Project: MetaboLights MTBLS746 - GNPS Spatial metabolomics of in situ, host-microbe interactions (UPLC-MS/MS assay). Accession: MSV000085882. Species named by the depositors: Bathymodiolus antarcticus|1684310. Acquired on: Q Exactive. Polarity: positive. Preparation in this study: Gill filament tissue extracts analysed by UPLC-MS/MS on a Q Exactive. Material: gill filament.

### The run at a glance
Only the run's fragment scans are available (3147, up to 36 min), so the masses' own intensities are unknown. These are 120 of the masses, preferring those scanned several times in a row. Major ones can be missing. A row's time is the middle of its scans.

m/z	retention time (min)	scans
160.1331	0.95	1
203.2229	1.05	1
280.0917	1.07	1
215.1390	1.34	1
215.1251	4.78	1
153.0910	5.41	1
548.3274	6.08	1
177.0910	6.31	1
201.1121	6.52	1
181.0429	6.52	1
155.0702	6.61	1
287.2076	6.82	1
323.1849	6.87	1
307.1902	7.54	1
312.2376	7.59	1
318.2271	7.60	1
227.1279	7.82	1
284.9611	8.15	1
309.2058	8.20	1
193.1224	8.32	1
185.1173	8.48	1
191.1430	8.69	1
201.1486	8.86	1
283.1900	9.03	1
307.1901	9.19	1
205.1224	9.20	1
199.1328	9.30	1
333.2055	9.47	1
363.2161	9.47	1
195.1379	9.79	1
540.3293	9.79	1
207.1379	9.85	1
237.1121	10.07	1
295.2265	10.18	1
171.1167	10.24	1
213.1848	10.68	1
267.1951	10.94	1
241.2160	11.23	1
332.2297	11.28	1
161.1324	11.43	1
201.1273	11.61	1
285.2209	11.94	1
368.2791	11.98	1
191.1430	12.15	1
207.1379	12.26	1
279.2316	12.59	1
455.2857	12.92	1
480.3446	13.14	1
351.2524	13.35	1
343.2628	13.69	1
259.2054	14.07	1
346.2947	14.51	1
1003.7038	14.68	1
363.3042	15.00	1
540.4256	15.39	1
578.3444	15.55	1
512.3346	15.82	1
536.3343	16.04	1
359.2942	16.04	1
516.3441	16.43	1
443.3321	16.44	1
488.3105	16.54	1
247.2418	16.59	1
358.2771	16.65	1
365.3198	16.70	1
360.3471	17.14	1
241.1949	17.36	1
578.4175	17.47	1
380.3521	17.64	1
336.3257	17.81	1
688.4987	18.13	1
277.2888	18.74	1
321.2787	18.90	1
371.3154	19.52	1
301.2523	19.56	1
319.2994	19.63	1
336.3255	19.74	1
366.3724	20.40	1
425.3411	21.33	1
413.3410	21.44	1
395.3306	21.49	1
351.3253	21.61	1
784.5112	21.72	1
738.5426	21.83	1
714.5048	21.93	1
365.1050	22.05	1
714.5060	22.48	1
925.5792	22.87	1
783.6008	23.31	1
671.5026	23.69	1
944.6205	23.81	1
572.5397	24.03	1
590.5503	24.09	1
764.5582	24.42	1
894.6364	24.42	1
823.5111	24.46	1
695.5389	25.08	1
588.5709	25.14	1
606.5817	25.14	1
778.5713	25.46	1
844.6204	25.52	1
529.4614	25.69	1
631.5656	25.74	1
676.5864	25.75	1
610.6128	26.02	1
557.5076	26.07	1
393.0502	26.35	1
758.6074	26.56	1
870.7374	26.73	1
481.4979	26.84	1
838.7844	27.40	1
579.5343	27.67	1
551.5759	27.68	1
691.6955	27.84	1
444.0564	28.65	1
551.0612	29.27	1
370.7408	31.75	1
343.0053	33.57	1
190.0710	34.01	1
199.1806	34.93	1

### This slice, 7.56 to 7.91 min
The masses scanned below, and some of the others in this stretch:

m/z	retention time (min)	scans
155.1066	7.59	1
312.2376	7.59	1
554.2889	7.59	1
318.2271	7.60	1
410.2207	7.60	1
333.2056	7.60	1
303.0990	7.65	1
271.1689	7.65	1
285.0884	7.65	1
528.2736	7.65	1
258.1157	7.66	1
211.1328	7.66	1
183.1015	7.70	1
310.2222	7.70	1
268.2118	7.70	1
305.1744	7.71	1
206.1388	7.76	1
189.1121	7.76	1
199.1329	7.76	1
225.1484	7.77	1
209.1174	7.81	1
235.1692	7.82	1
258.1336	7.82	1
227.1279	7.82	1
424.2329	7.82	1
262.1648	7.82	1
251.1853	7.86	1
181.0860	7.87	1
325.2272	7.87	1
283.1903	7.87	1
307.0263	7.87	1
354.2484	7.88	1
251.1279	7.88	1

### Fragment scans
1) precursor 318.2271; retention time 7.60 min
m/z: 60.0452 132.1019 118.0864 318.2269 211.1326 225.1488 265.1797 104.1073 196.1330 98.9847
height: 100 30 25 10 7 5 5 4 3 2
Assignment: Low-mass fragments fit 132.1019 C6H14NO2+, 118.0864 C5H12NO2+. No formula scored well. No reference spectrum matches.

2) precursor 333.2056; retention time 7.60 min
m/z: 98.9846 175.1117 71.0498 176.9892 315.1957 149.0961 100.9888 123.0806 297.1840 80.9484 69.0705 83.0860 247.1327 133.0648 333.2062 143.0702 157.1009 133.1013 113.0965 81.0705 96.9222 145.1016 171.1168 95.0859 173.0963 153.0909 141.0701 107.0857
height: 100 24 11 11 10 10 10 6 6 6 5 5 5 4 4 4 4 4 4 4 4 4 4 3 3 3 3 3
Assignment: The ion is C20H29O4+. Much of the strong signal is not assigned to this ion.

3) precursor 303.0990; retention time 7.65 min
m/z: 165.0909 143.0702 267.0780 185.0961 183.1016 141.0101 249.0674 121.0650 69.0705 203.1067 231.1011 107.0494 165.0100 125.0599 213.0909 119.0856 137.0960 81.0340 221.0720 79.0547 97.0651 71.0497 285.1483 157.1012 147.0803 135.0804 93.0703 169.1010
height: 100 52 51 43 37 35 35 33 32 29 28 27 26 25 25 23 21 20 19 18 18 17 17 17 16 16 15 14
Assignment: Losses from the precursor: 2 H2O to 267.0780, 3 H2O to 249.0674. Tentative formulas, best first: C13H20O6P+, score 0.88; C18H16NaO3+, score 0.08. The first would be C13H19O6P as [M+H]+. Assuming C13H20O6P+: fragment formulas: 267.0780 C13H16O4P+, 249.0674 C13H14O3P+, 203.1067 C13H15O2+, 183.1016 C10H15O3+, 165.0909 C10H13O2+, 157.1012 C12H13+, 147.0803 C10H11O+, 143.0702 C7H11O3+, 137.0960 C9H13O+, 135.0804 C9H11O+, 125.0599 C7H9O2+, 121.0650 C8H9O+, 119.0856 C9H11+, 107.0494 C7H7O+, 97.0651 C6H9O+, 93.0703 C7H9+, 81.0340 C5H5O+, 79.0547 C6H7+, 71.0497 C4H7O+, 69.0705 C5H9+. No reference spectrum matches.

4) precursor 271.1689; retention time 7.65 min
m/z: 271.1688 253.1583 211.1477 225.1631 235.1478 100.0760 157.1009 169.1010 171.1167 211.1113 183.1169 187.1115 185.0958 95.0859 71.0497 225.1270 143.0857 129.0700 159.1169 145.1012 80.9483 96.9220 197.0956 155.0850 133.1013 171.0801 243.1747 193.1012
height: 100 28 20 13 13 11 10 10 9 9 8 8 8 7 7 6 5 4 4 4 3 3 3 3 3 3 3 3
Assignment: The ion is C18H23O2+. Confidence 0.99.
Fragment ions: 271.1688 C18H23O2+ precursor; 243.1747 C17H23O+ (loss of CO); 235.1478 C18H19+ (loss of 2 H2O); 225.1270 C16H17O+ (loss of C2H6O); 211.1477 C16H19+ (loss of C2H4O2); 193.1012 C15H13+; 187.1115 C13H15O+ (loss of C5H8O); 185.0958 C13H13O+ (loss of C5H10O); 183.1169 C14H15+ (loss of C4H8O2); 171.1167 C13H15+; 171.0801 C12H11O+; 169.1010 C13H13+; 159.1169 C12H15+; 157.1009 C12H13+; 155.0850 C12H11+; 145.1012 C11H13+; 143.0857 C11H11+; 133.1013 C10H13+; 129.0700 C10H9+; 95.0859 C7H11+; 71.0497 C4H7O+

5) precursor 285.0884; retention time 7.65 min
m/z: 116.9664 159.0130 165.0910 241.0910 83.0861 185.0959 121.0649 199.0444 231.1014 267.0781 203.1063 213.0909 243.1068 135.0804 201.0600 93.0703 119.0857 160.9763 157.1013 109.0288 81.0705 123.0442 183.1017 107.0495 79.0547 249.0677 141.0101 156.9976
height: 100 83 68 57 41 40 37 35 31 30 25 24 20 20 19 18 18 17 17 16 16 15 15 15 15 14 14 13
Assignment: Losses from the precursor: H2O to 267.0781, 2 H2O to 249.0677. Low-mass fragments fit 157.1013 C12H13+, 135.0804 C9H11O+, 123.0442 C7H7O2+, 121.0649 C8H9O+, 119.0857 C9H11+, 109.0288 C6H5O2+, 107.0495 C7H7O+, 93.0703 C7H9+, 83.0861 C6H11+, 81.0705 C6H9+, 79.0547 C6H7+. No formula scored well. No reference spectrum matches.

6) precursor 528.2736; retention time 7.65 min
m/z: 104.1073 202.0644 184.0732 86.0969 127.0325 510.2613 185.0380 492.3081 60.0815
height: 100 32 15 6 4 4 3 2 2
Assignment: Tentative formulas, best first: C25H42N3O7S+, score 0.64. The first would be C25H41N3O7S as [M+H]+. Assuming C25H42N3O7S+: assigned ions: 202.0644 C7H12N3O2S+, 127.0325 C5H7N2S+, 104.1073 C5H14NO+, 86.0969 C5H12N+. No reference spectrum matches.

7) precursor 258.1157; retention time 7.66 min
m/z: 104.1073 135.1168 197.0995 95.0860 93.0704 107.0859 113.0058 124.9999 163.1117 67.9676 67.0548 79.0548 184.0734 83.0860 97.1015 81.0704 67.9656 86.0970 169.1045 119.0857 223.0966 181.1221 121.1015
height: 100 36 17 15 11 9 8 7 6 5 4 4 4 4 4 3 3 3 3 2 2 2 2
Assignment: Tentative composition C12H20NO3S+. Confidence 0.59.
Fragment ions: 197.0995 C11H17OS+ (loss of CH3NO2); 163.1117 C11H15O+ (loss of CH5NO2S); 135.1168 C10H15+; 113.0058 C5H5OS+; 107.0859 C8H11+; 104.1073 C5H14NO+; 95.0860 C7H11+; 93.0704 C7H9+; 79.0548 C6H7+; 67.0548 C5H7+

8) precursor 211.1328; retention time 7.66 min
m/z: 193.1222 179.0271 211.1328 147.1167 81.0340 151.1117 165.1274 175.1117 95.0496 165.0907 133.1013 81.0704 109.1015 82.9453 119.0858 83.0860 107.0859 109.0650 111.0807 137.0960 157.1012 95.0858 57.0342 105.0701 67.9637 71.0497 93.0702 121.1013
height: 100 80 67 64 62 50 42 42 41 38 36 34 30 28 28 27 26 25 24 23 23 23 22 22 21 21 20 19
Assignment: The ion is C12H19O3+. Confidence 1.00.
Fragment ions: 211.1328 C12H19O3+ precursor; 193.1222 C12H17O2+ (loss of H2O); 175.1117 C12H15O+ (loss of 2 H2O); 165.1274 C11H17O+ (loss of CH2O2); 165.0907 C10H13O2+ (loss of C2H6O); 157.1012 C12H13+ (loss of 3 H2O); 151.1117 C10H15O+ (loss of C2H4O2); 147.1167 C11H15+ (loss of CH2O2 + H2O); 137.0960 C9H13O+ (loss of C3H6O2); 133.1013 C10H13+ (loss of C2H6O3); 119.0858 C9H11+ (loss of C3H8O3); 111.0807 C7H11O+; 109.1015 C8H13+; 109.0650 C7H9O+; 107.0859 C8H11+; 105.0701 C8H9+; 95.0858 C7H11+; 95.0496 C6H7O+; 93.0702 C7H9+; 83.0860 C6H11+; 81.0704 C6H9+; 81.0340 C5H5O+; 71.0497 C4H7O+; 57.0342 C3H5O+
Possible structures for C12H18O3 [M+H]+ (probability): 0.07 2-furan-octanoic acid, O=C(O)CCCCCCCc1ccco1; 0.03 Jasmonic acid, CCC=CCC1C(=O)CCC1CC(=O)O; 0.90 other

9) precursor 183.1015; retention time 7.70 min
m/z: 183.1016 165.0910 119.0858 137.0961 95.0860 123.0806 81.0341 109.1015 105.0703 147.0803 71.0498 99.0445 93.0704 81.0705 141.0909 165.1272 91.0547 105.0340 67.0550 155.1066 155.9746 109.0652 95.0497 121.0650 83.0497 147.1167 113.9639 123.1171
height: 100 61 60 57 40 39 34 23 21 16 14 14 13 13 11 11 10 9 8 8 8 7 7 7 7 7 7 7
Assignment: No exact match. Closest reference: Dihydroactinidiolide, CC1(C)CCCC2(C)OC(=O)C=C12 ([M+H]+ 181.1223), shifted by +1.9793 (+O -CH2). Formula C10H14O3, [M+H]+. The link is tentative.
Fragment ions: 183.1016 C10H15O3+ precursor; 165.0910 C10H13O2+ (loss of H2O); 155.1066 C9H15O2+ (loss of CO); 147.0803 C10H11O+ (loss of 2 H2O); 137.0961 C9H13O+ (loss of CH2O2); 123.0806 C8H11O+ (loss of C2H4O2); 121.0650 C8H9O+ (loss of C2H6O2); 119.0858 C9H11+ (loss of CH2O2 + H2O); 109.1015 C8H13+ (loss of C2H2O3); 109.0652 C7H9O+ (loss of C3H6O2); 105.0703 C8H9+ (loss of C2H6O3); 105.0340 C7H5O+; 99.0445 C5H7O2+ (loss of C5H8O); 95.0860 C7H11+ (loss of C3H4O3); 95.0497 C6H7O+ (loss of C4H8O2); 93.0704 C7H9+ (loss of C3H6O3); 91.0547 C7H7+ (loss of C3H8O3); 83.0497 C5H7O+; 81.0705 C6H9+; 81.0341 C5H5O+; 71.0498 C4H7O+; 67.0550 C5H7+

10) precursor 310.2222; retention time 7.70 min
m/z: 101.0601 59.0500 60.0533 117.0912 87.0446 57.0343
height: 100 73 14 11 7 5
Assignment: Ion C14H32NO6+, likely [M+NH4]+ of C14H28O6; structure open. Confidence 0.97.
Fragment ions: 117.0912 C6H13O2+; 101.0601 C5H9O2+; 87.0446 C4H7O2+; 59.0500 C3H7O+; 57.0343 C3H5O+

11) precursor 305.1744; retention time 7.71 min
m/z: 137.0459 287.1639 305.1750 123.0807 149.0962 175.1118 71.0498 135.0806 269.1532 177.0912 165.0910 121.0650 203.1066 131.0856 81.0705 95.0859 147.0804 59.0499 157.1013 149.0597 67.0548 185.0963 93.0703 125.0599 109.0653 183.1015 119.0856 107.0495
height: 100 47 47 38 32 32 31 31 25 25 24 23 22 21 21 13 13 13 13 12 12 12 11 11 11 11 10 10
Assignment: The ion is C18H25O4+. Confidence 0.98.
Fragment ions: 305.1750 C18H25O4+ precursor; 203.1066 C13H15O2+; 185.0963 C13H13O+; 183.1015 C10H15O3+; 177.0912 C11H13O2+; 175.1118 C12H15O+; 165.0910 C10H13O2+; 157.1013 C12H13+; 149.0962 C10H13O+; 149.0597 C9H9O2+; 147.0804 C10H11O+; 135.0806 C9H11O+; 131.0856 C10H11+; 125.0599 C7H9O2+; 123.0807 C8H11O+; 121.0650 C8H9O+; 119.0856 C9H11+; 109.0653 C7H9O+; 107.0495 C7H7O+; 95.0859 C7H11+; 93.0703 C7H9+; 81.0705 C6H9+; 71.0498 C4H7O+; 67.0548 C5H7+; 59.0499 C3H7O+

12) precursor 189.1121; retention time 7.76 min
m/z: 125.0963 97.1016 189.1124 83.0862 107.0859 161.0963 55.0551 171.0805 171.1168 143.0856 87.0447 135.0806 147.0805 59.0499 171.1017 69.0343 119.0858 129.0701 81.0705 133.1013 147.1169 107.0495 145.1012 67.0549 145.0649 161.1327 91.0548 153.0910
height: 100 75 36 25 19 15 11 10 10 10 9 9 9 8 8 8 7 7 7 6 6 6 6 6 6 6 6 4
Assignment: The ion is C9H17O4+. Confidence 1.00. Likely class: Fatty Acyls.
Fragment ions: 189.1124 C9H17O4+ precursor; 171.1017 C9H15O3+ (loss of H2O); 135.0806 C9H11O+ (loss of 3 H2O); 125.0963 C8H13O+ (loss of CH2O2 + H2O); 107.0859 C8H11+; 107.0495 C7H7O+; 97.1016 C7H13+ (loss of C2H4O4); 91.0548 C7H7+; 87.0447 C4H7O2+; 83.0862 C6H11+; 81.0705 C6H9+; 69.0343 C4H5O+; 67.0549 C5H7+; 59.0499 C3H7O+; 55.0551 C4H7+

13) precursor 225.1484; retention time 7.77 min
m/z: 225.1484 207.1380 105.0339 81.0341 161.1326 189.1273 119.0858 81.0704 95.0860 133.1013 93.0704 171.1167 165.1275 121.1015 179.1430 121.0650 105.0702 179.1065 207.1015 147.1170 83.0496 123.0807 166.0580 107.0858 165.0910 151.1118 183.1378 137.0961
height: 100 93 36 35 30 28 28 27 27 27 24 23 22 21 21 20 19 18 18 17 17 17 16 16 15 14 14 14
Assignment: The ion is C13H21O3+. Confidence 0.99.
Fragment ions: 225.1484 C13H21O3+ precursor; 207.1380 C13H19O2+ (loss of H2O); 189.1273 C13H17O+ (loss of 2 H2O); 183.1378 C11H19O2+ (loss of C2H2O); 179.1430 C12H19O+ (loss of CH2O2); 179.1065 C11H15O2+ (loss of C2H6O); 171.1167 C13H15+ (loss of 3 H2O); 165.1275 C11H17O+ (loss of C2H4O2); 165.0910 C10H13O2+ (loss of C3H8O); 161.1326 C12H17+ (loss of CH2O2 + H2O); 151.1118 C10H15O+ (loss of C3H6O2); 147.1170 C11H15+ (loss of C2H6O3); 137.0961 C9H13O+ (loss of C4H8O2); 133.1013 C10H13+ (loss of C3H8O3); 123.0807 C8H11O+; 121.0650 C8H9O+; 119.0858 C9H11+; 107.0858 C8H11+; 105.0702 C8H9+; 105.0339 C7H5O+; 95.0860 C7H11+; 93.0704 C7H9+; 83.0496 C5H7O+; 81.0704 C6H9+; 81.0341 C5H5O+

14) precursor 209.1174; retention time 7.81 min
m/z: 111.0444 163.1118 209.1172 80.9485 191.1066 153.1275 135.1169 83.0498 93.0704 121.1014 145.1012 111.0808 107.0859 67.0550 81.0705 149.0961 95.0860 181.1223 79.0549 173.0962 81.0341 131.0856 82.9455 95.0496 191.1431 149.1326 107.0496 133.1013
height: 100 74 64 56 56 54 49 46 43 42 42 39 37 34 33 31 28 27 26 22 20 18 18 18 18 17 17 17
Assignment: The ion is C12H17O3+. Confidence 1.00.
Fragment ions: 209.1172 C12H17O3+ precursor; 191.1066 C12H15O2+ (loss of H2O); 181.1223 C11H17O2+ (loss of CO); 173.0962 C12H13O+ (loss of 2 H2O); 163.1118 C11H15O+ (loss of CH2O2); 153.1275 C10H17O+ (loss of C2O2); 149.0961 C10H13O+ (loss of C2H4O2); 145.1012 C11H13+ (loss of CH2O2 + H2O); 135.1169 C10H15+ (loss of C2H2O3); 133.1013 C10H13+ (loss of C2H4O3); 131.0856 C10H11+ (loss of C2H6O3); 111.0808 C7H11O+ (loss of C5H6O2); 111.0444 C6H7O2+ (loss of C6H10O); 107.0859 C8H11+; 107.0496 C7H7O+; 95.0860 C7H11+; 95.0496 C6H7O+; 93.0704 C7H9+; 83.0498 C5H7O+; 81.0705 C6H9+; 81.0341 C5H5O+; 79.0549 C6H7+; 67.0550 C5H7+

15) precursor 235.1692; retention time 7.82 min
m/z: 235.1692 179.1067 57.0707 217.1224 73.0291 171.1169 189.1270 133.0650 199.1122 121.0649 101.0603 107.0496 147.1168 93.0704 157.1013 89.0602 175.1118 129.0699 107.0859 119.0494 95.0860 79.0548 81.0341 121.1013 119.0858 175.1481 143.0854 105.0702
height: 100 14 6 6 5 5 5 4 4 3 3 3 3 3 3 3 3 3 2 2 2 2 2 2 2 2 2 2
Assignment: Ion C15H23O2+, likely [M+H]+ of C15H22O2; structure open. Confidence 0.99.
Fragment ions: 235.1692 C15H23O2+ precursor; 189.1270 C13H17O+ (loss of C2H6O); 179.1067 C11H15O2+ (loss of C4H8); 175.1481 C13H19+ (loss of C2H4O2); 175.1118 C12H15O+ (loss of C3H8O); 171.1169 C13H15+; 157.1013 C12H13+; 147.1168 C11H15+ (loss of C4H8O2); 133.0650 C9H9O+; 129.0699 C10H9+; 121.0649 C8H9O+; 119.0858 C9H11+; 119.0494 C8H7O+; 107.0859 C8H11+; 107.0496 C7H7O+; 105.0702 C8H9+; 101.0603 C5H9O2+; 95.0860 C7H11+; 93.0704 C7H9+; 81.0341 C5H5O+; 79.0548 C6H7+; 73.0291 C3H5O2+; 57.0707 C4H9+
Possible structures for C15H22O2 [M+H]+ (probability): 0.15 3,5-Ditert-butyl-4-hydroxybenzaldehyde, CC(C)(C)c1cc(C=O)cc(C(C)(C)C)c1O; 0.85 other

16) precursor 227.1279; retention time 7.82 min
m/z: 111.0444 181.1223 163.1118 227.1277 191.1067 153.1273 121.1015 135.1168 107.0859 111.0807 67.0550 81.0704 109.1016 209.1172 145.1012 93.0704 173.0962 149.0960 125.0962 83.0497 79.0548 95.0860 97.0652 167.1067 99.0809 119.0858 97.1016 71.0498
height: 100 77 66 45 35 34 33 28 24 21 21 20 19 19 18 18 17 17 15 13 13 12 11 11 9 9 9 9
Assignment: The ion is C12H19O4+. Confidence 1.00.
Fragment ions: 227.1277 C12H19O4+ precursor; 209.1172 C12H17O3+ (loss of H2O); 191.1067 C12H15O2+ (loss of 2 H2O); 181.1223 C11H17O2+ (loss of CH2O2); 173.0962 C12H13O+ (loss of 3 H2O); 167.1067 C10H15O2+ (loss of C2H4O2); 163.1118 C11H15O+ (loss of CH2O2 + H2O); 153.1273 C10H17O+ (loss of C2H2O3); 149.0960 C10H13O+ (loss of C2H6O3); 145.1012 C11H13+; 135.1168 C10H15+ (loss of C2H4O4); 125.0962 C8H13O+; 119.0858 C9H11+; 111.0807 C7H11O+; 111.0444 C6H7O2+; 109.1016 C8H13+; 107.0859 C8H11+; 99.0809 C6H11O+; 97.1016 C7H13+; 97.0652 C6H9O+; 95.0860 C7H11+; 93.0704 C7H9+; 83.0497 C5H7O+; 81.0704 C6H9+; 79.0548 C6H7+; 71.0498 C4H7O+; 67.0550 C5H7+

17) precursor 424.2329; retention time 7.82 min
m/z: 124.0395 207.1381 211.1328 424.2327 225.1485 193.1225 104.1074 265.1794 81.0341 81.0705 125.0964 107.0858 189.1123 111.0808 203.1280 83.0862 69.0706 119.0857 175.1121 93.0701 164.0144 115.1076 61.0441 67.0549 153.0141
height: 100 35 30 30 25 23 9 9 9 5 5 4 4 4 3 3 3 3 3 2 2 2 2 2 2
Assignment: Tentative composition C22H34NO7+. Confidence 0.78.
Fragment ions: 424.2327 C22H34NO7+ precursor; 225.1485 C13H21O3+; 211.1328 C12H19O3+; 207.1381 C13H19O2+; 193.1225 C12H17O2+; 189.1123 C9H17O4+; 125.0964 C8H13O+; 124.0395 C6H6NO2+; 107.0858 C8H11+; 104.1074 C5H14NO+; 81.0705 C6H9+; 81.0341 C5H5O+

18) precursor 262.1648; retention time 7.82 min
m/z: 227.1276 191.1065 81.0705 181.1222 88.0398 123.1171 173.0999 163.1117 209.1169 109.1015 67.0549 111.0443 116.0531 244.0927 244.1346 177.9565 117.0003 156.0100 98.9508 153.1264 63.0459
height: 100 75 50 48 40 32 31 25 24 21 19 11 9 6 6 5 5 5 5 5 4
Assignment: The ion is C12H24NO5+. Confidence 1.00.
Fragment ions: 227.1276 C12H19O4+ (loss of H2O + NH3); 209.1169 C12H17O3+ (loss of 2 H2O + NH3); 191.1065 C12H15O2+; 181.1222 C11H17O2+; 163.1117 C11H15O+; 123.1171 C9H15+; 111.0443 C6H7O2+; 109.1015 C8H13+; 81.0705 C6H9+; 67.0549 C5H7+

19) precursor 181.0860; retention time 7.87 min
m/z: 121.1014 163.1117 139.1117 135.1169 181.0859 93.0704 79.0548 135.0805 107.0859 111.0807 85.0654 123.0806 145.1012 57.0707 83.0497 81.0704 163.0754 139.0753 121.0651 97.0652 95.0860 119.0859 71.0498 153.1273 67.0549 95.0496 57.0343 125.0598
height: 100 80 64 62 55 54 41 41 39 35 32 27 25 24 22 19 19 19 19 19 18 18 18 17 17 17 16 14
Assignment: Ion C10H13O3+, likely [M+H]+ of C10H12O3; structure open. Confidence 0.93.
Fragment ions: 181.0859 C10H13O3+ precursor; 163.0754 C10H11O2+ (loss of H2O); 139.0753 C8H11O2+ (loss of C2H2O); 135.0805 C9H11O+ (loss of CH2O2); 125.0598 C7H9O2+ (loss of C3H4O); 123.0806 C8H11O+ (loss of C2H2O2); 121.0651 C8H9O+ (loss of C2H4O2); 119.0859 C9H11+ (loss of CH2O3); 111.0807 C7H11O+ (loss of C3H2O2); 107.0859 C8H11+ (loss of C2H2O3); 97.0652 C6H9O+ (loss of C4H4O2); 95.0860 C7H11+ (loss of C3H2O3); 95.0496 C6H7O+ (loss of C4H6O2); 93.0704 C7H9+ (loss of C3H4O3); 85.0654 C5H9O+ (loss of C5H4O2); 83.0497 C5H7O+ (loss of C5H6O2); 81.0704 C6H9+; 79.0548 C6H7+; 71.0498 C4H7O+; 67.0549 C5H7+; 57.0707 C4H9+; 57.0343 C3H5O+

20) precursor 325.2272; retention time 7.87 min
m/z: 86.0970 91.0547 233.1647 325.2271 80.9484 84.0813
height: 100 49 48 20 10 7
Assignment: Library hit: Denatonium; C21H29N2O; [M]+; CC[N+](CC)(CC(=O)Nc1c(C)cccc1C)Cc1ccccc1. (Carboxylic acids and derivatives).
Fragment ions: 325.2271 C21H29N2O+ precursor; 233.1647 C14H21N2O+ (loss of C7H8); 91.0547 C7H7+ benzyl/tropylium; 86.0970 C5H12N+; 84.0813 C5H10N+

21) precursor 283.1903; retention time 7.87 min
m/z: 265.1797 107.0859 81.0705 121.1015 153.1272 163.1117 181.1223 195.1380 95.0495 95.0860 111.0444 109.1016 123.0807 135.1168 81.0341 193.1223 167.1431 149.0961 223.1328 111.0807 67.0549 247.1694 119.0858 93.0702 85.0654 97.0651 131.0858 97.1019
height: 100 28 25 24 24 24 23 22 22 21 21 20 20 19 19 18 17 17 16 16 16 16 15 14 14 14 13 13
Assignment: The ion is C16H27O4+. Confidence 0.99.
Fragment ions: 265.1797 C16H25O3+ (loss of H2O); 247.1694 C16H23O2+ (loss of 2 H2O); 223.1328 C13H19O3+ (loss of C3H8O); 195.1380 C12H19O2+ (loss of C4H8O2); 193.1223 C12H17O2+ (loss of C4H10O2); 181.1223 C11H17O2+; 167.1431 C11H19O+; 163.1117 C11H15O+; 153.1272 C10H17O+; 149.0961 C10H13O+; 135.1168 C10H15+; 131.0858 C10H11+; 123.0807 C8H11O+; 119.0858 C9H11+; 111.0807 C7H11O+; 111.0444 C6H7O2+; 109.1016 C8H13+; 107.0859 C8H11+; 97.1019 C7H13+; 97.0651 C6H9O+; 95.0860 C7H11+; 95.0495 C6H7O+; 93.0702 C7H9+; 85.0654 C5H9O+; 81.0705 C6H9+; 81.0341 C5H5O+; 67.0549 C5H7+

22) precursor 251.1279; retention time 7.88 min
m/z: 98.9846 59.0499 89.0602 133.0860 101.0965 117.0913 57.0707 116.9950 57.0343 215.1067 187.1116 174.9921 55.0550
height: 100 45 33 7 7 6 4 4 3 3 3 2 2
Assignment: Ion C14H19O4+, likely [M+H]+ of C14H18O4; structure open. Much of the strong signal is not assigned to this ion.

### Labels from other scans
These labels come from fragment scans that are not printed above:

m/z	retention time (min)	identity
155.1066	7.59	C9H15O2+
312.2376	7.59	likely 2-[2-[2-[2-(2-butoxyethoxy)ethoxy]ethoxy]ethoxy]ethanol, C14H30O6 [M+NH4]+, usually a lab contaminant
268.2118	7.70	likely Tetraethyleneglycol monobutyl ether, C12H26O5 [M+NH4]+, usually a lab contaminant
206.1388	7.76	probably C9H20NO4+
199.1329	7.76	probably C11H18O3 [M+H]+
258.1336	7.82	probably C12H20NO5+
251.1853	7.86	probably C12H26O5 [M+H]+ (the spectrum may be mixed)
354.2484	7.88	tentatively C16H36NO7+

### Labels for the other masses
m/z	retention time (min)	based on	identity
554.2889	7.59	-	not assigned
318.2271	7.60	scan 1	not assigned
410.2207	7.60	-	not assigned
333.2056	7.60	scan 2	probably C20H29O4+ (the spectrum may be mixed)
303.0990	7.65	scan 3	not assigned
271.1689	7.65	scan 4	C18H23O2+
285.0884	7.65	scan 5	not assigned
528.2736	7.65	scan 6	not assigned
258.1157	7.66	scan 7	tentatively C12H20NO3S+
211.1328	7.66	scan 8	C12H19O3+
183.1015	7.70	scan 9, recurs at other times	probably C10H14O3 [M+H]+ (perhaps background, or a peak's tail)
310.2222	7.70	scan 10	probably C14H28O6 [M+NH4]+
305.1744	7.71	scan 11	C18H25O4+
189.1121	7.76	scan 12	C9H17O4+
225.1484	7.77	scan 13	C13H21O3+
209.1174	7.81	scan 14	C12H17O3+
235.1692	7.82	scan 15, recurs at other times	probably C15H22O2 [M+H]+ (perhaps background, or a peak's tail)
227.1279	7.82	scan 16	C12H19O4+
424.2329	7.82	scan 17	tentatively C22H34NO7+
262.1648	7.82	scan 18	C12H24NO5+
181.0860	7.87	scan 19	probably C10H12O3 [M+H]+
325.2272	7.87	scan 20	putatively Denatonium, C21H29N2O [M]+, usually a lab contaminant
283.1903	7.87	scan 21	C16H27O4+
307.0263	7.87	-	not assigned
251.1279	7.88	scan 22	probably C14H18O4 [M+H]+ (the spectrum may be mixed)